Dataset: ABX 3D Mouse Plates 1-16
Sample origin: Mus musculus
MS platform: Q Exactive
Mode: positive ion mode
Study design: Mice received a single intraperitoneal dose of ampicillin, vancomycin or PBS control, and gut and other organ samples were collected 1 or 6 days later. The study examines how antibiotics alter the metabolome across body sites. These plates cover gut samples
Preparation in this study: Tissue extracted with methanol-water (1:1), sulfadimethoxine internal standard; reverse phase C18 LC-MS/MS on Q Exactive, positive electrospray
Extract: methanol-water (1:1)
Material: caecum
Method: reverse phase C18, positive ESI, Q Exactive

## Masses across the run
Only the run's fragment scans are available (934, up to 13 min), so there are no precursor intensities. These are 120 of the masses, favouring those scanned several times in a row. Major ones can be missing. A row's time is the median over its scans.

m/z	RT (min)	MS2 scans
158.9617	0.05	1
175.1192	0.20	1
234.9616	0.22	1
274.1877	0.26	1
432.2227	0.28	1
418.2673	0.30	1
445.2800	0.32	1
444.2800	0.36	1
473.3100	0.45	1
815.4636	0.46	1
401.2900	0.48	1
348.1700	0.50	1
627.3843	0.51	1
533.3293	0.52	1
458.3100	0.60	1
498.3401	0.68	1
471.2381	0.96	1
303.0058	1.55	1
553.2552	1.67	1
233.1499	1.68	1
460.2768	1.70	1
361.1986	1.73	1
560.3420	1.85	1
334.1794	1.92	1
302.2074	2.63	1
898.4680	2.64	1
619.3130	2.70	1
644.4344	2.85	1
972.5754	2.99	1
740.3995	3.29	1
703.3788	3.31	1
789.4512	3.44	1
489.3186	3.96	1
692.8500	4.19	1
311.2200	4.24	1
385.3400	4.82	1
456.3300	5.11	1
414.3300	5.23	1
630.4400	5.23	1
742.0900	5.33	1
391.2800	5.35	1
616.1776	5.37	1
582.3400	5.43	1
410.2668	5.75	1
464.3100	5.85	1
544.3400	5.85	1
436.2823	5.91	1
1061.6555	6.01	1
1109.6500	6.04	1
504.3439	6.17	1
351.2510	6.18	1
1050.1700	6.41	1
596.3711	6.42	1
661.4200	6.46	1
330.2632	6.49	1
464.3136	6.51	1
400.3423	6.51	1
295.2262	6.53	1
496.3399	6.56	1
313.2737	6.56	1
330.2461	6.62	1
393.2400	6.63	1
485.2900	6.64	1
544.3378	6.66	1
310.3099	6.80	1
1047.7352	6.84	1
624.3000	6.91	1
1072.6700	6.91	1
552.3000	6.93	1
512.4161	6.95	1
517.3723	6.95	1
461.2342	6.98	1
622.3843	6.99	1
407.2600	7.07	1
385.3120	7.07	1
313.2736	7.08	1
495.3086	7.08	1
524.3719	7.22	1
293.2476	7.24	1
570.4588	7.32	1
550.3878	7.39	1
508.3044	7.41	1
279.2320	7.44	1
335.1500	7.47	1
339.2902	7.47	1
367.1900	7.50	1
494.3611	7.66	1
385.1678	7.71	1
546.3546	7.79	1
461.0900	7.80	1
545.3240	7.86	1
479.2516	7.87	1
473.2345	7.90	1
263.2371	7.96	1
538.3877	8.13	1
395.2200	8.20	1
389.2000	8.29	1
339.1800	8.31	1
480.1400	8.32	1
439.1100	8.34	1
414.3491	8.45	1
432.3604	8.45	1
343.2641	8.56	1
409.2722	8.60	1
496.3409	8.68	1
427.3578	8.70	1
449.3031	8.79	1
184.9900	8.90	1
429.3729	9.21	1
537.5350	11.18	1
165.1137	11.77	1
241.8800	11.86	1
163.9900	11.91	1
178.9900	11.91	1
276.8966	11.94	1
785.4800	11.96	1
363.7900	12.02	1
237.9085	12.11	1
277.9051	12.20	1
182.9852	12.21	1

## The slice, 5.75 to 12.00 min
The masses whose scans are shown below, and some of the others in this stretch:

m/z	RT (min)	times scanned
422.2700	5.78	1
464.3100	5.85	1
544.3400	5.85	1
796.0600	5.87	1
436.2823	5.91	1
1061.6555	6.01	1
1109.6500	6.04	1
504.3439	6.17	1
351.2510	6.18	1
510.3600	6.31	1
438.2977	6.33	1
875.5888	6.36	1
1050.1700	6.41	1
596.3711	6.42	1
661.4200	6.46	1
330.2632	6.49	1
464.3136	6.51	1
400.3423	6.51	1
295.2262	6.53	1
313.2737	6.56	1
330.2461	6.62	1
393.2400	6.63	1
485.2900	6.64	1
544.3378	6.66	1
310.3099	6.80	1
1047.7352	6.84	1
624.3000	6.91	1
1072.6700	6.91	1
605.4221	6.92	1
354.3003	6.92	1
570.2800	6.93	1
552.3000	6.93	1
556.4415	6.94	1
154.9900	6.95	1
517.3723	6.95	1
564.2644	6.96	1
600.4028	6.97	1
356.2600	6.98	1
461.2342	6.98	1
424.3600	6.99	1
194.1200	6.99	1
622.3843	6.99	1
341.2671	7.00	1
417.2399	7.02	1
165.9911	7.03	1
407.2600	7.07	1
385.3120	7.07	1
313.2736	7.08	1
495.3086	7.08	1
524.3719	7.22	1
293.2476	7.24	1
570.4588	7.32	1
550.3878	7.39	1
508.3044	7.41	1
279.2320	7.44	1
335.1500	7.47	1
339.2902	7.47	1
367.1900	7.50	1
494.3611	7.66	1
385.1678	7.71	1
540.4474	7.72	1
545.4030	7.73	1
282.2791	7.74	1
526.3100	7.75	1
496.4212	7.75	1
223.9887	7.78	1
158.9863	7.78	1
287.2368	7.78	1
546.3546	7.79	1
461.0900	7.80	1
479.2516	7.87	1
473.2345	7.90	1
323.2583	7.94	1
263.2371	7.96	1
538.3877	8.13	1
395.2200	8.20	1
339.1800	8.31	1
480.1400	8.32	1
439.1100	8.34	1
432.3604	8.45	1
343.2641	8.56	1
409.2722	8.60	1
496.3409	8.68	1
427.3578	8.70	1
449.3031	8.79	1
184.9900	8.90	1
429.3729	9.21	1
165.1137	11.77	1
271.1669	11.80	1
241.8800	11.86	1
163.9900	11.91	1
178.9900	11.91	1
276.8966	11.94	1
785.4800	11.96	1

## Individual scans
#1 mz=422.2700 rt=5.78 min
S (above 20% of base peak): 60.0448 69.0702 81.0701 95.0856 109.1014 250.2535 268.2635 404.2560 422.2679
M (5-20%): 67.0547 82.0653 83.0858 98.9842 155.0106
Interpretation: Level 4: C27H36NO3+.
Peak assignments: m/z 422.2679 C27H36NO3+ precursor; m/z 109.1014 C8H13+; m/z 95.0856 C7H11+; m/z 83.0858 C6H11+; m/z 82.0653 C5H8N+; m/z 81.0701 C6H9+; m/z 69.0702 C5H9+; m/z 67.0547 C5H7+; m/z 60.0448 C2H6NO+

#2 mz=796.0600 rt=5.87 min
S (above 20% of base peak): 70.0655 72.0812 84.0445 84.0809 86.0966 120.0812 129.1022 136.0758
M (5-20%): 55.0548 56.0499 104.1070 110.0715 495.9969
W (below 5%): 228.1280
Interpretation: Low-mass fragments fit 136.0758 C8H10NO+, 129.1022 C6H13N2O+, 120.0812 C8H10N+, 110.0715 C5H8N3+, 104.1070 C5H14NO+, 86.0966 C5H12N+, 84.0809 C5H10N+, 84.0445 C4H6NO+, 72.0812 C4H10N+, 70.0655 C4H8N+, 56.0499 C3H6N+, 55.0548 C4H7+. Often a marker: 136.0758 (tyrosine immonium), 120.0812 (phenylalanine immonium), 86.0966 (leucine or isoleucine immonium); isomers are possible.

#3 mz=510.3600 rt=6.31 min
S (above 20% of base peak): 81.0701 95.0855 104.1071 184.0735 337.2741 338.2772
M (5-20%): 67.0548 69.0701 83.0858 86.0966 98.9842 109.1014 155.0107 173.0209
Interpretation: Low-mass fragments fit 109.1014 C8H13+, 104.1071 C5H14NO+, 95.0855 C7H11+, 86.0966 C5H12N+, 83.0858 C6H11+, 81.0701 C6H9+, 69.0701 C5H9+, 67.0548 C5H7+. Often a marker: 104.1071 (choline); isomers are possible.

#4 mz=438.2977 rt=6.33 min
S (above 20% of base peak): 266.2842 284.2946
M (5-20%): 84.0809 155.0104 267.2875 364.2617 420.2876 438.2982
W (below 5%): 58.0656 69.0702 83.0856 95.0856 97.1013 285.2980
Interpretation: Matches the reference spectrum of LPE O-16:1: C21H44NO6P, ion [M+H]+. Belongs to ether lysophosphatidylethanolamine.
Peak assignments: m/z 438.2982 C21H45NO6P+ precursor; m/z 420.2876 C21H43NO5P+ (loss of H2O); m/z 364.2617 C18H39NO4P+ (loss of C3H6O2); m/z 284.2946 C18H38NO+ (loss of C3H7O5P); m/z 266.2842 C18H36N+ (loss of C3H9O6P); m/z 155.0104 C3H8O5P+; m/z 97.1013 C7H13+; m/z 95.0856 C7H11+; m/z 84.0809 C5H10N+; m/z 83.0856 C6H11+

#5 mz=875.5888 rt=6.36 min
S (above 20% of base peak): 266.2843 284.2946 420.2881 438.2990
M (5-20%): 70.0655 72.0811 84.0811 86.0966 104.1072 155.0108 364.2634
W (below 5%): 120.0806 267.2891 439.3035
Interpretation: Comes out with scan 4, and together they fit one molecule, C21H44NO6P, as [M+H]+ there and [2M+H]+ here. That would make the ion C42H89N2O12P2+.
Peak assignments: m/z 420.2881 C21H43NO5P+; m/z 364.2634 C25H34NO+; m/z 284.2946 C18H38NO+; m/z 266.2843 C18H36N+; m/z 155.0108 C3H8O5P+; m/z 120.0806 C8H10N+; m/z 104.1072 C5H14NO+; m/z 86.0966 C5H12N+; m/z 84.0811 C5H10N+; m/z 72.0811 C4H10N+; m/z 70.0655 C4H8N+

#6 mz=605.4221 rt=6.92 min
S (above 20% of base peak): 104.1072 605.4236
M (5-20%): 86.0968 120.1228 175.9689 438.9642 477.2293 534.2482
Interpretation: Best ion formula, uncertain: C35H58N4NaOS+. A better scan would help confirm this.

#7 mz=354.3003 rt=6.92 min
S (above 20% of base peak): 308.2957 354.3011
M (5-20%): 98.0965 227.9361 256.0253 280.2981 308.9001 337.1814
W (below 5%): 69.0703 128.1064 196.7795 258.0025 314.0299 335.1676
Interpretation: Ion formula C21H40NO3+; adduct and structure open. A better scan would help confirm this.

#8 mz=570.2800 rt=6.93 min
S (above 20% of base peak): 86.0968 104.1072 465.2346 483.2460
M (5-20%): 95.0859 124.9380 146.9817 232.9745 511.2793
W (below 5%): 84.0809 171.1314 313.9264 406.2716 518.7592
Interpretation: Candidate ion formulas, none certain: C26H46NNaO9P+ 0.78. Top candidate: [M+Na]+ of C26H46NO9P. Under C26H46NNaO9P+: fragments: 511.2793 C25H45NaO7P+, 146.9817 C2H5NaO4P+, 104.1072 C5H14NO+, 95.0859 C7H11+, 86.0968 C5H12N+, 84.0809 C5H10N+.

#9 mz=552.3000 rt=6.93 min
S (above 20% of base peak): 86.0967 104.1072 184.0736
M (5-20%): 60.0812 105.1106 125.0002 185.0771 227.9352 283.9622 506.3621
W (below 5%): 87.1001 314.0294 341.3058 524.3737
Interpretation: Low-mass fragments fit 104.1072 C5H14NO+, 86.0967 C5H12N+, 60.0812 C3H10N+. Often a marker: 104.1072 (choline); isomers are possible.

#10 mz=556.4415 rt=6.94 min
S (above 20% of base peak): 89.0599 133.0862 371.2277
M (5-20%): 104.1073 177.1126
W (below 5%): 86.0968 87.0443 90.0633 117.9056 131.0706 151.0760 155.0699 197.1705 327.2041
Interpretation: [M+NH4]+ of C28H58O9; probably Octaethylene glycol monododecyl ether, CCCCCCCCCCCCOCCOCCOCCOCCOCCOCCOCCOCCO or a near isomer. (p = 0.74). Likely class: Organooxygen compounds.
Peak assignments: m/z 371.2277 C16H35O9+ (loss of C12H27N); m/z 177.1126 C8H17O4+; m/z 133.0862 C6H13O3+; m/z 89.0599 C4H9O2+

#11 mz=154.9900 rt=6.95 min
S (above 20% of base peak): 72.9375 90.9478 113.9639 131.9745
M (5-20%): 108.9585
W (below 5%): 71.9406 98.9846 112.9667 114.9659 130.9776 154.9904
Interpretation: Likely inorganic or metal-containing ion. (p = 0.80)

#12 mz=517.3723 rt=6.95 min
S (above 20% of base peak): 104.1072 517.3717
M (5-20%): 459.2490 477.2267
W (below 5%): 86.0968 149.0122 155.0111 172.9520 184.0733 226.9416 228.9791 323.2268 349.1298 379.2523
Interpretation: Ion formula C26H54NaO8+; adduct and structure open. This ion alone may not settle the call.

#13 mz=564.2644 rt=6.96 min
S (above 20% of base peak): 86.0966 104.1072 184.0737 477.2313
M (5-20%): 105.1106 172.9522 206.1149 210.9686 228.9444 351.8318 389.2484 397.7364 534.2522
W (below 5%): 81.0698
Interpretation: Low-mass fragments fit 104.1072 C5H14NO+, 86.0966 C5H12N+. Often a marker: 104.1072 (choline); isomers are possible.

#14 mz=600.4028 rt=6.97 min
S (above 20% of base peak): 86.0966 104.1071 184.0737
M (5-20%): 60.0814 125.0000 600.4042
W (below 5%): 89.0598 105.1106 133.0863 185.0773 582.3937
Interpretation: Level 3: LPC 24:4 | C32H58NO7P | [M+H]+.
Peak assignments: m/z 600.4042 C32H59NO7P+ precursor; m/z 184.0737 C5H15NO4P+; m/z 125.0000 C2H6O4P+; m/z 104.1071 C5H14NO+; m/z 86.0966 C5H12N+; m/z 60.0814 C3H10N+

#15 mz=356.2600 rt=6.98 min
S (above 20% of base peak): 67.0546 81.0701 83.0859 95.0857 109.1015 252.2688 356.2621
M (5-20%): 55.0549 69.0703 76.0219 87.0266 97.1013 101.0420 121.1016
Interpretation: Best ion formula, uncertain: C20H38NO2S+. (p = 0.67).
Peak assignments: m/z 356.2621 C20H38NO2S+ precursor; m/z 252.2688 C17H34N+ (loss of C3H4O2S); m/z 121.1016 C9H13+; m/z 109.1015 C8H13+; m/z 101.0420 C5H9S+; m/z 97.1013 C7H13+; m/z 95.0857 C7H11+; m/z 87.0266 C4H7S+; m/z 83.0859 C6H11+; m/z 81.0701 C6H9+; m/z 76.0219 C2H6NS+; m/z 69.0703 C5H9+; m/z 67.0546 C5H7+; m/z 55.0549 C4H7+
Structure candidates for C20H37NO2S [M+H]+, most likely first: 20% CCCCCCCCC=CCCCCCCC1NC(C(=O)O)CS1 (in silico); 80% not listed

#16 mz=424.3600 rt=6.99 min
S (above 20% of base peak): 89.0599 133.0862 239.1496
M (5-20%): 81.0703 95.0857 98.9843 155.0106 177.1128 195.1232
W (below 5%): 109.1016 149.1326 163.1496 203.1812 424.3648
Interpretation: Low-mass fragments fit 133.0862 C6H13O3+, 95.0857 C7H11+, 89.0599 C4H9O2+, 81.0703 C6H9+. Often a marker: 133.0862 (polyethylene glycol unit), 89.0599 (polyethylene glycol unit); isomers are possible.

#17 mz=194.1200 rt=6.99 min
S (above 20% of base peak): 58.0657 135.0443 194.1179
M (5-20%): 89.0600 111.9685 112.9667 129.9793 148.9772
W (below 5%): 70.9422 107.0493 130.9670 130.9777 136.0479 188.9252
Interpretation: Low-mass fragments fit 89.0600 C4H9O2+, 58.0657 C3H8N+.

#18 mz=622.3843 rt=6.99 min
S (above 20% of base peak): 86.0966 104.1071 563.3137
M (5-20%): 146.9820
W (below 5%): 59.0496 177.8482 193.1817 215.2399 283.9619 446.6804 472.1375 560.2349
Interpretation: Elutes with scan 14, and the two masses fit one molecule, C32H58NO7P, as [M+H]+ there and [M+Na]+ here. A weak lead: LPC 24:4, C32H58NO7P, [M+Na]+. (p = 0.67).
Peak assignments: m/z 563.3137 C29H49NaO7P+ (loss of C3H9N); m/z 146.9820 C2H5NaO4P+; m/z 104.1071 C5H14NO+; m/z 86.0966 C5H12N+

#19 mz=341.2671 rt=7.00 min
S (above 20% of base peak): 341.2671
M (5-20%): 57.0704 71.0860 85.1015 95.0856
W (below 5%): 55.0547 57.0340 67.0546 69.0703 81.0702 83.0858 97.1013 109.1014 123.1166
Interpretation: Low-mass fragments fit 123.1166 C9H15+, 109.1014 C8H13+, 97.1013 C7H13+, 95.0856 C7H11+, 85.1015 C6H13+, 83.0858 C6H11+, 81.0702 C6H9+, 71.0860 C5H11+, 69.0703 C5H9+, 67.0546 C5H7+, 57.0704 C4H9+, 57.0340 C3H5O+, 55.0547 C4H7+.

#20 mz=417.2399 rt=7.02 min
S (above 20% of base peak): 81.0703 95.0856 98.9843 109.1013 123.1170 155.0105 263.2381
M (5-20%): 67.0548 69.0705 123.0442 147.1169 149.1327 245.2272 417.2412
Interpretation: Best ion formula, uncertain: C21H38O6P+. (p = 0.64).
Peak assignments: m/z 417.2412 C21H38O6P+ precursor; m/z 263.2381 C18H31O+ (loss of C3H7O5P); m/z 245.2272 C18H29+ (loss of C3H9O6P); m/z 155.0105 C3H8O5P+; m/z 149.1327 C11H17+; m/z 147.1169 C11H15+; m/z 123.1170 C9H15+; m/z 123.0442 C7H7O2+; m/z 109.1013 C8H13+; m/z 98.9843 H4O4P+; m/z 95.0856 C7H11+; m/z 81.0703 C6H9+; m/z 69.0705 C5H9+; m/z 67.0548 C5H7+
Structure candidates for C21H37O6P [M+H]+, most likely first: 43% CPA(18:2(9Z,12Z)/0:0), CCCCCC=CCC=CCCCCCCCC(=O)OCC1COP(=O)(O)O1; 57% not listed

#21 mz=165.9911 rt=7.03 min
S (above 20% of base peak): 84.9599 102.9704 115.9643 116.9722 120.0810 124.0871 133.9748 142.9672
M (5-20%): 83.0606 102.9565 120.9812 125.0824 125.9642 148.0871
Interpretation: Likely inorganic or metal-containing ion. (p = 0.80)

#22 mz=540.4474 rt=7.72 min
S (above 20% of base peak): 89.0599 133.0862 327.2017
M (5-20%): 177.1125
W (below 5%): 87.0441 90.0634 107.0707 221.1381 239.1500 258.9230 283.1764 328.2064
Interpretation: [M+NH4]+ of C28H58O8; a weak lead is CCCCCCCCCCCCCCOCCOCCOCCOCCOCCOCCOCCO or something close to it. (p = 0.61). Likely class: Organooxygen compounds.
Peak assignments: m/z 327.2017 C14H31O8+

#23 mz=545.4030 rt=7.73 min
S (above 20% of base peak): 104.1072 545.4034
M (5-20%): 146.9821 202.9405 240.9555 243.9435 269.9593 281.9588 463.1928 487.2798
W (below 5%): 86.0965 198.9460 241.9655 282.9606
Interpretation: Elutes with scan 22, and together they fit one molecule, C28H58O8, as [M+NH4]+ there and [M+Na]+ here. Without that clue: Low-mass fragments fit 104.1072 C5H14NO+, 86.0965 C5H12N+. Often a marker: 104.1072 (choline); isomers are possible.

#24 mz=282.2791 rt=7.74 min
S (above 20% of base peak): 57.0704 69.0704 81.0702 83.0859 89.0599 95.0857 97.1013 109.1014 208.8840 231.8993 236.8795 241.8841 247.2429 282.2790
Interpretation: Best ion formula, uncertain: C18H36NO+. (p = 0.80).
Peak assignments: m/z 282.2790 C18H36NO+ precursor; m/z 247.2429 C18H31+ (loss of H2O + NH3); m/z 109.1014 C8H13+ (loss of C10H23NO); m/z 97.1013 C7H13+ (loss of C11H23NO); m/z 95.0857 C7H11+ (loss of C11H25NO); m/z 83.0859 C6H11+ (loss of C12H25NO); m/z 81.0702 C6H9+; m/z 69.0704 C5H9+; m/z 57.0704 C4H9+

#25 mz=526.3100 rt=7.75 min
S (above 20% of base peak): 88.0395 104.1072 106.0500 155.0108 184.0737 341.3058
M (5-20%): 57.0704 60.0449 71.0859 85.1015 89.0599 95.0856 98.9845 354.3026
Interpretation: Low-mass fragments fit 106.0500 C3H8NO3+, 104.1072 C5H14NO+, 95.0856 C7H11+, 89.0599 C4H9O2+, 88.0395 C3H6NO2+, 85.1015 C6H13+, 71.0859 C5H11+, 60.0449 C2H6NO+, 57.0704 C4H9+. Often a marker: 104.1072 (choline); isomers are possible.

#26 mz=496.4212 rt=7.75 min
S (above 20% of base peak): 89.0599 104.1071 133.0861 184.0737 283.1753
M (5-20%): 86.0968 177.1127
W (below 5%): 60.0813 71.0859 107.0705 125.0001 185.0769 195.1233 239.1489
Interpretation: Low-mass fragments fit 133.0861 C6H13O3+, 104.1071 C5H14NO+, 89.0599 C4H9O2+, 86.0968 C5H12N+. Often a marker: 133.0861 (polyethylene glycol unit), 104.1071 (choline), 89.0599 (polyethylene glycol unit); isomers are possible.

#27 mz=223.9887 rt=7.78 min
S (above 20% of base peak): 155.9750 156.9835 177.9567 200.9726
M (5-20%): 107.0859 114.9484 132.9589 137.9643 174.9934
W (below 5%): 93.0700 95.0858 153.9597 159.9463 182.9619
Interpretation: Likely inorganic or metal-containing ion. (p = 0.80)

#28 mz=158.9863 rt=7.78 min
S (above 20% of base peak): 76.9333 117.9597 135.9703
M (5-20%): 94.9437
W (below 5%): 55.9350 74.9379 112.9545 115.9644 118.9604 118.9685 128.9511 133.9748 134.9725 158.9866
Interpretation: Likely inorganic or metal-containing ion. (p = 0.80)

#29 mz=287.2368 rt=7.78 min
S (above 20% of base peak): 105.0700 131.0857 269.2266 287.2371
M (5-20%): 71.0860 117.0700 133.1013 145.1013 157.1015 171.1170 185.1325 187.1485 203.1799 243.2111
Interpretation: Likely formula C20H32O2 ([M+H-H2O]+, ion C20H31O+). (p = 0.86).
Peak assignments: m/z 287.2371 C20H31O+ precursor; m/z 269.2266 C20H29+ (loss of H2O); m/z 243.2111 C18H27+ (loss of C2H4O); m/z 203.1799 C15H23+ (loss of C5H8O); m/z 187.1485 C14H19+ (loss of C6H12O); m/z 185.1325 C14H17+ (loss of C6H14O); m/z 171.1170 C13H15+ (loss of C7H16O); m/z 157.1015 C12H13+ (loss of C8H18O); m/z 145.1013 C11H13+ (loss of C9H18O); m/z 133.1013 C10H13+ (loss of C10H18O); m/z 131.0857 C10H11+ (loss of C10H20O); m/z 117.0700 C9H9+ (loss of C11H22O); m/z 105.0700 C8H9+ (loss of C12H22O); m/z 71.0860 C5H11+

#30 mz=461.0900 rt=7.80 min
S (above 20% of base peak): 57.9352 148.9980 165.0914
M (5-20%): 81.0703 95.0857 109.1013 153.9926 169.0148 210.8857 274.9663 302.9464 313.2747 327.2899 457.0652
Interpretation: Low-mass fragments fit 109.1013 C8H13+, 95.0857 C7H11+, 81.0703 C6H9+.

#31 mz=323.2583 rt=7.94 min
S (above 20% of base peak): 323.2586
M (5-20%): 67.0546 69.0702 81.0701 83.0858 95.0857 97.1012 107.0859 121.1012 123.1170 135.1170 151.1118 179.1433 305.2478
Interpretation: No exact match. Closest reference: FA 18:1;O2 ([M+H-H2O]+ 297.2424), shifted by +26.0157 (+C2H2). That gives C20H35O3+. Treat the relationship as a lead only.
Peak assignments: m/z 323.2586 C20H35O3+ precursor; m/z 305.2478 C20H33O2+ (loss of H2O); m/z 179.1433 C12H19O+ (loss of C8H16O2); m/z 151.1118 C10H15O+ (loss of C10H20O2); m/z 135.1170 C10H15+ (loss of C10H20O3); m/z 123.1170 C9H15+; m/z 121.1012 C9H13+; m/z 107.0859 C8H11+; m/z 97.1012 C7H13+; m/z 95.0857 C7H11+; m/z 83.0858 C6H11+; m/z 81.0701 C6H9+; m/z 69.0702 C5H9+; m/z 67.0546 C5H7+

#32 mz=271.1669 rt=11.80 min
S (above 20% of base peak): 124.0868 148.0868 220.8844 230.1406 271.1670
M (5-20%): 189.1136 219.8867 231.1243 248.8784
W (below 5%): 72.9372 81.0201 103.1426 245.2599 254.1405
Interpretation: Ion formula C14H19N6+; adduct and structure open. This ion alone may not settle the call. (p = 0.95).
Peak assignments: m/z 271.1670 C14H19N6+ precursor; m/z 254.1405 C14H16N5+ (loss of NH3); m/z 230.1406 C12H16N5+ (loss of C2H3N); m/z 189.1136 C10H13N4+ (loss of C4H6N2); m/z 148.0868 C8H10N3+ (loss of C6H9N3); m/z 124.0868 C6H10N3+ (loss of C8H9N3)

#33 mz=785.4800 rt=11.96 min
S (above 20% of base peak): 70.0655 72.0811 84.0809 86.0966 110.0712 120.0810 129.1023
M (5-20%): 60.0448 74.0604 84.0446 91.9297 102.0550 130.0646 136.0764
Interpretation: Low-mass fragments fit 136.0764 C8H10NO+, 130.0646 C9H8N+, 129.1023 C6H13N2O+, 120.0810 C8H10N+, 110.0712 C5H8N3+, 102.0550 C4H8NO2+, 86.0966 C5H12N+, 84.0809 C5H10N+, 84.0446 C4H6NO+, 74.0604 C3H8NO+, 72.0811 C4H10N+, 70.0655 C4H8N+, 60.0448 C2H6NO+. Often a marker: 120.0810 (phenylalanine immonium), 110.0712 (histidine immonium), 86.0966 (leucine or isoleucine immonium); isomers are possible.

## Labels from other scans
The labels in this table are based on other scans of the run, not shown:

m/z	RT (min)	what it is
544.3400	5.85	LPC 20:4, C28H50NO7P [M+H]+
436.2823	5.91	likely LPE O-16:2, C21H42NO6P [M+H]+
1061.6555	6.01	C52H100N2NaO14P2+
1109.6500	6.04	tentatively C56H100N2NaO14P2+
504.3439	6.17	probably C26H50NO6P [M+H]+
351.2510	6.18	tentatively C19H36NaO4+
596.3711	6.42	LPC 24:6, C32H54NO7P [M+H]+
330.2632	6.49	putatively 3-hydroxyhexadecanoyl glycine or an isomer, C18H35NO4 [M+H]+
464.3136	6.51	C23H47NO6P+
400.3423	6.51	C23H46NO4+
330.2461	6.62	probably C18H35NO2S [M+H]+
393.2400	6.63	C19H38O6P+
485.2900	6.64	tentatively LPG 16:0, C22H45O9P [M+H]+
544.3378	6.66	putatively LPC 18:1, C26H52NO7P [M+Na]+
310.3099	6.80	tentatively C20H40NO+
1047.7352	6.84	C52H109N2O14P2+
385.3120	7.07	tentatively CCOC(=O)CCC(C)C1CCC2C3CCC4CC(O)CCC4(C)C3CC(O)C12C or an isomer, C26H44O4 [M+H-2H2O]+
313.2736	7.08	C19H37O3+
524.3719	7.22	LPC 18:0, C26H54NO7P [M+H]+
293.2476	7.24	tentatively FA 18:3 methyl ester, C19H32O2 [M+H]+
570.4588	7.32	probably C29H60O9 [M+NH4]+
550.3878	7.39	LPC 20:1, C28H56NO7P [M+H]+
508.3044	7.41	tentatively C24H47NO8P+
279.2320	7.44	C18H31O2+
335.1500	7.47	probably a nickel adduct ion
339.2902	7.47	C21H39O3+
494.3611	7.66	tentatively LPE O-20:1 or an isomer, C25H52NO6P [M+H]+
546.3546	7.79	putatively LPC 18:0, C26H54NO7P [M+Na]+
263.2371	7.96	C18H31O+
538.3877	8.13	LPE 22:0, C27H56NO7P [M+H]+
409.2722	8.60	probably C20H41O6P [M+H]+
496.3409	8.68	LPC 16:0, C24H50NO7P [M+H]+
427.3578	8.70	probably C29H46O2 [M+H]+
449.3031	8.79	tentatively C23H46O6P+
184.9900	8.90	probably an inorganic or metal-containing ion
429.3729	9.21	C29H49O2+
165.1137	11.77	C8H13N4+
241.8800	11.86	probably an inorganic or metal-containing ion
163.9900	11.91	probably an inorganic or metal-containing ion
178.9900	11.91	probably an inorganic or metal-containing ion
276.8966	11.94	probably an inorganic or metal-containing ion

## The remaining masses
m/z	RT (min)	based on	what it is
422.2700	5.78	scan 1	C27H36NO3+
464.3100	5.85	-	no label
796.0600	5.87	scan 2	no label
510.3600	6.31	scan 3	no label
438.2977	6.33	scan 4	putatively LPE O-16:1, C21H44NO6P [M+H]+
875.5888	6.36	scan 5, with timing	probably [2M+H]+ of the molecule that gives 438.2977 (putatively LPE O-16:1)
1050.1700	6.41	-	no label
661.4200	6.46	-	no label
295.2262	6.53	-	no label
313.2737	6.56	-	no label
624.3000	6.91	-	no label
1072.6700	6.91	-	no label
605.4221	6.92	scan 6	tentatively C35H58N4NaOS+
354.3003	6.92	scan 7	probably C21H40NO3+
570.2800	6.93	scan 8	no label
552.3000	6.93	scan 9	no label
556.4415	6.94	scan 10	likely Octaethylene glycol monododecyl ether or an isomer, C28H58O9 [M+NH4]+, usually a lab contaminant
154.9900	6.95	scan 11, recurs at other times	probably an inorganic or metal-containing ion (perhaps background, or a peak's tail)
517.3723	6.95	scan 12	probably C26H54NaO8+
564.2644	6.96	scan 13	no label
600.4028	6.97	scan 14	LPC 24:4, C32H58NO7P [M+H]+
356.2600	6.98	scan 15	tentatively C20H38NO2S+
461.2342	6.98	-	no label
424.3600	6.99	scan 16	no label
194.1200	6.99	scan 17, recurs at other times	no label (perhaps background, or a peak's tail)
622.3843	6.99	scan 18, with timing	probably [M+Na]+ of the molecule that gives 600.4028 (LPC 24:4)
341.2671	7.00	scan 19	no label
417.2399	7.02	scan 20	tentatively C21H38O6P+
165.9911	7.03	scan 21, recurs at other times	probably an inorganic or metal-containing ion (perhaps background, or a peak's tail)
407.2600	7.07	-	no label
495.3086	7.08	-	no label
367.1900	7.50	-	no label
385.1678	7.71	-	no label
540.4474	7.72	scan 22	tentatively CCCCCCCCCCCCCCOCCOCCOCCOCCOCCOCCOCCO or an isomer, C28H58O8 [M+NH4]+, usually a lab contaminant
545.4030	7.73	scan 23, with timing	probably [M+Na]+ of the molecule that gives 540.4474 (tentatively CCCCCCCCCCCCCCOCCOCCOCCOCCOCCOCCOCCO or an isomer), usually a lab contaminant
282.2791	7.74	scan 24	tentatively C18H36NO+
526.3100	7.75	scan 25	no label
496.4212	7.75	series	probably a PEG-type polymer or detergent, one of a series with steps of C2H4O
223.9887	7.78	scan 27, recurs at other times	probably an inorganic or metal-containing ion (perhaps background, or a peak's tail)
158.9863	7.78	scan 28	probably an inorganic or metal-containing ion
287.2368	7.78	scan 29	probably C20H32O2 [M+H-H2O]+
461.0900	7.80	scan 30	no label
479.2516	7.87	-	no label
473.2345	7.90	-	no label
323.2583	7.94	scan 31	C20H35O3+
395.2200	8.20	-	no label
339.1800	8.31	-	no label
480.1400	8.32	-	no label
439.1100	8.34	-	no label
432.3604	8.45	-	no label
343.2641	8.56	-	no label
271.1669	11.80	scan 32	probably C14H19N6+
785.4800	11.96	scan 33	no label

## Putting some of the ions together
- At 6.33 min, 2 masses probably come from one molecule, putatively LPE O-16:1 (C21H44NO6P): 438.2977 [M+H]+ and 875.5888 [2M+H]+.
- At 6.97 min, 2 masses probably come from one molecule, LPC 24:4 (C32H58NO7P): 600.4028 [M+H]+ and 622.3843 [M+Na]+.
- At 7.72 min, 2 masses probably come from one molecule, tentatively CCCCCCCCCCCCCCOCCOCCOCCOCCOCCOCCOCCO or an isomer (C28H58O8), usually a lab contaminant: 540.4474 [M+NH4]+ and 545.4030 [M+Na]+.